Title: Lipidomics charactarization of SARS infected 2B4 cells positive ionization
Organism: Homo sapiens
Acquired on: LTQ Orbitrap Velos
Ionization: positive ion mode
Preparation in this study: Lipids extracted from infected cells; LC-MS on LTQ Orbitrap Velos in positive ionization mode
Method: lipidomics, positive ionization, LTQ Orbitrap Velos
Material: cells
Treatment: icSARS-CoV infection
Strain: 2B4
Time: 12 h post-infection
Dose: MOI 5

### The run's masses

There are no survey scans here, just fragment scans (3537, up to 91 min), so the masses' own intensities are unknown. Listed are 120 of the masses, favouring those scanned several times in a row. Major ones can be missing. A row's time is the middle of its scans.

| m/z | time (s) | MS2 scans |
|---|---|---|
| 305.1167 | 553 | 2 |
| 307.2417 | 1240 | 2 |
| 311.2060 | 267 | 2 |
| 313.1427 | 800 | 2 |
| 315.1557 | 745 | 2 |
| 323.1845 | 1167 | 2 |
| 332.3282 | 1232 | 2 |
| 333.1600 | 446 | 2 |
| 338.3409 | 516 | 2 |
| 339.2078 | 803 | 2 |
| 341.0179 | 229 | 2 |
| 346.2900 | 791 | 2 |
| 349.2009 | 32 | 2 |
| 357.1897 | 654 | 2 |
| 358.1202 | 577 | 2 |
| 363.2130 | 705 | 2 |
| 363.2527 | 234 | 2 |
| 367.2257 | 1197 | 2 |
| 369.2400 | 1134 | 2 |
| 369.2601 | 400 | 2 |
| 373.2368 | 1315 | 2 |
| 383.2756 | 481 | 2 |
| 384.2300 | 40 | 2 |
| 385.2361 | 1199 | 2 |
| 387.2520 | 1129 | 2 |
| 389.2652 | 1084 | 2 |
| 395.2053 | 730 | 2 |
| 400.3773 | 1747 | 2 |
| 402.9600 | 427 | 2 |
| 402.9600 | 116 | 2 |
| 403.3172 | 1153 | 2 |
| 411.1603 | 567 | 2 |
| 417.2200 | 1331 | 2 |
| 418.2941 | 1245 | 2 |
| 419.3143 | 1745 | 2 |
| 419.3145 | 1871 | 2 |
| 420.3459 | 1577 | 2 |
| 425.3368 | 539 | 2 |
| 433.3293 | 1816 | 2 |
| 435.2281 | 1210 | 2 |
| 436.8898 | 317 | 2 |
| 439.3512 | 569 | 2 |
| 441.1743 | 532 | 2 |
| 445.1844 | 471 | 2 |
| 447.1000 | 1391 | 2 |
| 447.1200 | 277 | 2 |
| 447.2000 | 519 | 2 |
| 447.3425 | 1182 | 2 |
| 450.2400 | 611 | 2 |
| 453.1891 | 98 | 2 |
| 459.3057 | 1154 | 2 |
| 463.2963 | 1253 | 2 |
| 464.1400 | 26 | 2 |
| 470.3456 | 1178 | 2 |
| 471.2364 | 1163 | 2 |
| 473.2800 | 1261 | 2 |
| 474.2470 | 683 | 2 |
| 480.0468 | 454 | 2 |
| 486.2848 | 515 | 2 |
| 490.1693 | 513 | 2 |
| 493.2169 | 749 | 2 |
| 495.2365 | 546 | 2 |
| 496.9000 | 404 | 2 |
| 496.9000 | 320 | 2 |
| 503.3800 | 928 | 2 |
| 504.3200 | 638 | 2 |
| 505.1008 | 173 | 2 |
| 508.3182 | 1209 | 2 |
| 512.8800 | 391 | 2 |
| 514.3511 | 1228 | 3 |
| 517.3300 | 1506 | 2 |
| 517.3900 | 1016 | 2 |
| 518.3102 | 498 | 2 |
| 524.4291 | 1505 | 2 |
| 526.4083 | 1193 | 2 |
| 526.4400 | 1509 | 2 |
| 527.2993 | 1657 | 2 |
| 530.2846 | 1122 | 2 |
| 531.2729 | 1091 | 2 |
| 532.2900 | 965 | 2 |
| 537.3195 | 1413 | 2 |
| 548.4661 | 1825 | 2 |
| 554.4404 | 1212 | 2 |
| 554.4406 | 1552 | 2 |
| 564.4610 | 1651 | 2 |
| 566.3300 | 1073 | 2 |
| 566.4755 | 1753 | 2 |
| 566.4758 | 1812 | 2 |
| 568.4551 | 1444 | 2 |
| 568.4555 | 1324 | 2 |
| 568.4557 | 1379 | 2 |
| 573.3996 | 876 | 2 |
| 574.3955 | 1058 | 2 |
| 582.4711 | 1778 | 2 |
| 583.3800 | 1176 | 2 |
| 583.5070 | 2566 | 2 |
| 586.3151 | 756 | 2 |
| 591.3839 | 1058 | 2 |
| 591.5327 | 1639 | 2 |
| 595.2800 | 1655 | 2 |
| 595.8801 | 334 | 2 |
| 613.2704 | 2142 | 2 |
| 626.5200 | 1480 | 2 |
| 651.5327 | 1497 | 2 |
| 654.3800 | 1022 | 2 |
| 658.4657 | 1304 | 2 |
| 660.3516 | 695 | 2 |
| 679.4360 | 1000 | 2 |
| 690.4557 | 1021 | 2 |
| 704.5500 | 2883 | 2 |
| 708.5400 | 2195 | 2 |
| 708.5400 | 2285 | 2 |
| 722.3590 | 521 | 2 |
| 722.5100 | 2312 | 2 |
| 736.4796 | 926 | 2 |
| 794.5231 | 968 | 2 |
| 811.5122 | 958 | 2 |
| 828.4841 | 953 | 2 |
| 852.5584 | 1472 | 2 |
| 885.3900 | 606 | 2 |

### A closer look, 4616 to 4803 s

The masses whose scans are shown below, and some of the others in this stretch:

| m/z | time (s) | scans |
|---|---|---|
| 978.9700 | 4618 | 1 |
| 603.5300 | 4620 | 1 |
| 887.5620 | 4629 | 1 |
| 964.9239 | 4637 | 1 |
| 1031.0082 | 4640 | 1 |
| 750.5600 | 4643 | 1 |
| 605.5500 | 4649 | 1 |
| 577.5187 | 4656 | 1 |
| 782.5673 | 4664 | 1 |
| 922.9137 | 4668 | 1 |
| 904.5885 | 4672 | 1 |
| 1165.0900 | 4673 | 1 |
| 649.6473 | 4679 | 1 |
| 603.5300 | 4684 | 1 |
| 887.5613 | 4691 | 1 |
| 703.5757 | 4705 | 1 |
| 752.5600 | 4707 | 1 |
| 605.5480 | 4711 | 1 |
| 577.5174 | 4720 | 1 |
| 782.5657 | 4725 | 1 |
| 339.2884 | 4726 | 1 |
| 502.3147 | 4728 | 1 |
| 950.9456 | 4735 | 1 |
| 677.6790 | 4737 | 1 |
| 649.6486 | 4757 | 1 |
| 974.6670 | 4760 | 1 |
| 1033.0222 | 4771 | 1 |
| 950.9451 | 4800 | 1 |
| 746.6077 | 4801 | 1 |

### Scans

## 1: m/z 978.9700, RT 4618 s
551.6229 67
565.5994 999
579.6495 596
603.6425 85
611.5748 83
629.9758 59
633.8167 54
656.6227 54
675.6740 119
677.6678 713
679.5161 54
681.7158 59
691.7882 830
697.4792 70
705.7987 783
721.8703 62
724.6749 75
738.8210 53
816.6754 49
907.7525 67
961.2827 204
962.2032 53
Ion formula probably C63H126NO5+. What was isolated is the M+2 isotope of that ion.

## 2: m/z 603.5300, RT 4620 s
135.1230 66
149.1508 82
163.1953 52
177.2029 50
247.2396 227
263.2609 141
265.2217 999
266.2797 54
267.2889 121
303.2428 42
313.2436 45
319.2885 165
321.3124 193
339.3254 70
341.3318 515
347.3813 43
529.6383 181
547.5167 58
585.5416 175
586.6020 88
Ion formula probably C39H71O4+. This scan alone may not settle the call. Some main peaks are unassigned, so the spectrum may be mixed.

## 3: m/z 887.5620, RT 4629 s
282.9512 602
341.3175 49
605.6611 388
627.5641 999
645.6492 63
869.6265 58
Likely formula C45H85O13P ([M+Na]+, ion C45H85NaO13P+). Class: Glycerophospholipids. This scan alone may not settle the call.

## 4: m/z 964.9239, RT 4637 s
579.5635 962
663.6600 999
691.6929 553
Ion formula probably C61H122NO6+.
Peak formulas, by exact mass: 691.6929: C46H91O3+; 663.6600: C44H87O3+

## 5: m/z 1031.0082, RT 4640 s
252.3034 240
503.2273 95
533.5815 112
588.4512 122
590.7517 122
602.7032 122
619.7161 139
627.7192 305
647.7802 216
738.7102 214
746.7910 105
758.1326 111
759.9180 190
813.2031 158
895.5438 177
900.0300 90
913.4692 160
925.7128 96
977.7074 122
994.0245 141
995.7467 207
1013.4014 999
Ion formula probably C67H132NO5+. Some main peaks are unassigned, so the spectrum may be mixed.

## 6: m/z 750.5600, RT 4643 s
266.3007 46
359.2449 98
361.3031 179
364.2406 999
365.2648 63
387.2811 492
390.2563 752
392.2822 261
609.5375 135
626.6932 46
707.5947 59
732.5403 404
Ion formula probably C40H81NO9P+. This scan alone may not settle the call.
Peak formulas, by exact mass: 609.5375: C38H74O3P+ (C2H7NO6 lost)

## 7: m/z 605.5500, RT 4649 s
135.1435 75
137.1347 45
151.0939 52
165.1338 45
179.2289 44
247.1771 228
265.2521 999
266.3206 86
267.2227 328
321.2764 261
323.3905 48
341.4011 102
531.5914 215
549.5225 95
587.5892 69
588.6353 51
Ion formula probably C39H73O4+.
Peak formulas, by exact mass: 549.5225: C36H69O3+ (C3H4O lost); 321.2764: C21H37O2+; 265.2521: C18H33O+

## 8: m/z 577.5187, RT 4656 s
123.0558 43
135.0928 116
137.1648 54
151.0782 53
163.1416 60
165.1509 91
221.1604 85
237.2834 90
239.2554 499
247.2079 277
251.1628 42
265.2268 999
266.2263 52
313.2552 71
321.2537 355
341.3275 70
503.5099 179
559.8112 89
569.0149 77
Ion formula probably C37H69O4+. This scan alone may not settle the call.

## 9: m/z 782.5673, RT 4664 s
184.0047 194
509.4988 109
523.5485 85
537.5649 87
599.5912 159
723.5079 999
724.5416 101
Composition C44H81NO8P+; not identified further. Some main peaks are unassigned, so the spectrum may be mixed.

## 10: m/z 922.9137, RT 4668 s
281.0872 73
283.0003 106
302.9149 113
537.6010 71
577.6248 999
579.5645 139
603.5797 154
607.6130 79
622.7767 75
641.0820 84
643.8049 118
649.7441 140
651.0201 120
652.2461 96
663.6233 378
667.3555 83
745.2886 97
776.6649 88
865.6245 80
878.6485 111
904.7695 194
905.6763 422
Ion formula probably C59H120NO5+. This scan alone may not settle the call.

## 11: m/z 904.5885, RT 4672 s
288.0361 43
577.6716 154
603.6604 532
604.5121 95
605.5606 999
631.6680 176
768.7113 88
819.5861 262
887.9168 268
Ion formula probably C47H87NO13P+.

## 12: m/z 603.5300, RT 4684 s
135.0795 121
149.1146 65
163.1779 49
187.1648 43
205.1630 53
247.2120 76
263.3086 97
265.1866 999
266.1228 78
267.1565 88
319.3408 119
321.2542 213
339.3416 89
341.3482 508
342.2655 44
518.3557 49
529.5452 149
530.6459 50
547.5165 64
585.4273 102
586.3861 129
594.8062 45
Ion formula probably C39H71O4+. This scan alone may not settle the call. Some main peaks are unassigned, so the spectrum may be mixed.

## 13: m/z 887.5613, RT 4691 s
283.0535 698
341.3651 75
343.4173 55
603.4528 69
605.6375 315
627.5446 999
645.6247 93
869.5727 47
A weak lead: PI 38:4, C47H83O13P, [M+H]+.
Peak formulas, by exact mass: 603.4528: C37H64O4P+

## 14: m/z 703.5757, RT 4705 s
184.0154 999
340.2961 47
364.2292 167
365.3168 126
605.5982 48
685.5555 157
Tentative formulas, best first: C42H81NaO4P+, score 0.11.

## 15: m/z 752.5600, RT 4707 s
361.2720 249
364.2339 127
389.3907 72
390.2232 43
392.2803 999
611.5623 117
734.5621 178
Tentative formulas, best first: C43H79NO7P+, score 0.19.

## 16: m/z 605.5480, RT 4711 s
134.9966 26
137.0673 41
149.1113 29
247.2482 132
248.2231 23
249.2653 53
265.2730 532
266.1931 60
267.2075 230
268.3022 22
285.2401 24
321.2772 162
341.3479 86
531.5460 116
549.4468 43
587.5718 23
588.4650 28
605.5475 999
Composition C39H73O4+; not identified further. This scan alone may not settle the call.

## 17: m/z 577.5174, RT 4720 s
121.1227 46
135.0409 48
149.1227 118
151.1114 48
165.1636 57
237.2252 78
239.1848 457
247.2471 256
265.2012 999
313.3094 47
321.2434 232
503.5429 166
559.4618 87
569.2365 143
Composition C37H69O4+; not identified further. This scan alone may not settle the call. Some main peaks are unassigned, so the spectrum may be mixed.

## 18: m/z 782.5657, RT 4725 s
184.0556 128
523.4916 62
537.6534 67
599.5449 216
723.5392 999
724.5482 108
Ion formula probably C44H81NO8P+. This scan alone may not settle the call.

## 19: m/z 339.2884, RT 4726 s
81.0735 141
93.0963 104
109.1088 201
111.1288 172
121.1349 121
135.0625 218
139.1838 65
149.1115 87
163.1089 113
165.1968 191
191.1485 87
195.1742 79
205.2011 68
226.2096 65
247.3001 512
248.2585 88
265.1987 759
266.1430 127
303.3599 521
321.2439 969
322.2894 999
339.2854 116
Ion formula probably C21H39O3+. Some main peaks are unassigned, so the spectrum may be mixed.

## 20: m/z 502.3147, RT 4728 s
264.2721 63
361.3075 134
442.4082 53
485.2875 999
Tentative formulas, best first: C29H44NO6+, score 0.51. Top candidate: [M+NH4]+ of C29H40O6. If C29H44NO6+: assigned ions: 485.2875 C29H41O6+, 361.3075 C24H41O2+. Neutral losses: NH3 to 485.2875.

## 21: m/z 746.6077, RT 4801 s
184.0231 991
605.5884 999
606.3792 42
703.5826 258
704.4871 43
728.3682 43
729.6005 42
Tentative formulas, best first: C42H85NO7P+, score 0.14. Neutral losses: C2H8NO4P to 605.5884.

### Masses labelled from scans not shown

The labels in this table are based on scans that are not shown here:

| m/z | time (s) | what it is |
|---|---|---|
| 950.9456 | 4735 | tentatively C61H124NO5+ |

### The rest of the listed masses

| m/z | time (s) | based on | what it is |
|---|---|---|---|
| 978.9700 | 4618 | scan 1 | perhaps an isotope peak of C63H126NO5+ |
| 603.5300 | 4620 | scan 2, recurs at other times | tentatively C39H71O4+ (the spectrum may be mixed) (perhaps background, or a peak's tail) |
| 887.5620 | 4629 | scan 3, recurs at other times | probably C45H85O13P [M+Na]+ (perhaps background, or a peak's tail) |
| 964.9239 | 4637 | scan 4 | tentatively C61H122NO6+ |
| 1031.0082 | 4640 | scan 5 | tentatively C67H132NO5+ (the spectrum may be mixed) |
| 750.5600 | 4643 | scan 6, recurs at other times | tentatively C40H81NO9P+ (perhaps background, or a peak's tail) |
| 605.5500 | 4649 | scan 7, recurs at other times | tentatively C39H73O4+ (perhaps background, or a peak's tail) |
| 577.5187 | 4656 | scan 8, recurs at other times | tentatively C37H69O4+ (perhaps background, or a peak's tail) |
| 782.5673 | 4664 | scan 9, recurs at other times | probably C44H81NO8P+ (the spectrum may be mixed) (perhaps background, or a peak's tail) |
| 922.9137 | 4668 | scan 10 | tentatively C59H120NO5+ |
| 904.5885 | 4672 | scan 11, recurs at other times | tentatively C47H87NO13P+ (perhaps background, or a peak's tail) |
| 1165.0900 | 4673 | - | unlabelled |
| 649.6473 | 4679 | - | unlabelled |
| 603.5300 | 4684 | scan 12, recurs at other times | tentatively C39H71O4+ (the spectrum may be mixed) (perhaps background, or a peak's tail) |
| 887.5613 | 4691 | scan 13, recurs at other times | tentatively PI 38:4, C47H83O13P [M+H]+ (perhaps background, or a peak's tail) |
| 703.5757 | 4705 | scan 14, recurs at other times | unlabelled (perhaps background, or a peak's tail) |
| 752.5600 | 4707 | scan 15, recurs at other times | unlabelled (perhaps background, or a peak's tail) |
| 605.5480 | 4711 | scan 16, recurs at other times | probably C39H73O4+ (perhaps background, or a peak's tail) |
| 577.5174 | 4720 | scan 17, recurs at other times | probably C37H69O4+ (the spectrum may be mixed) (perhaps background, or a peak's tail) |
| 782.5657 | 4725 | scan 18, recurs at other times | tentatively C44H81NO8P+ (perhaps background, or a peak's tail) |
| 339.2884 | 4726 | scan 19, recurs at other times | tentatively C21H39O3+ (the spectrum may be mixed) (perhaps background, or a peak's tail) |
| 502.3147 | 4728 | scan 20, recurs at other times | unlabelled (perhaps background, or a peak's tail) |
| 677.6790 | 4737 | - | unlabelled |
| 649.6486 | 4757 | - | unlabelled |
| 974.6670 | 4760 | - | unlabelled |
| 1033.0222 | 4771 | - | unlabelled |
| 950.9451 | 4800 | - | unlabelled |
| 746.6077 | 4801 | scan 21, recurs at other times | unlabelled (perhaps background, or a peak's tail) |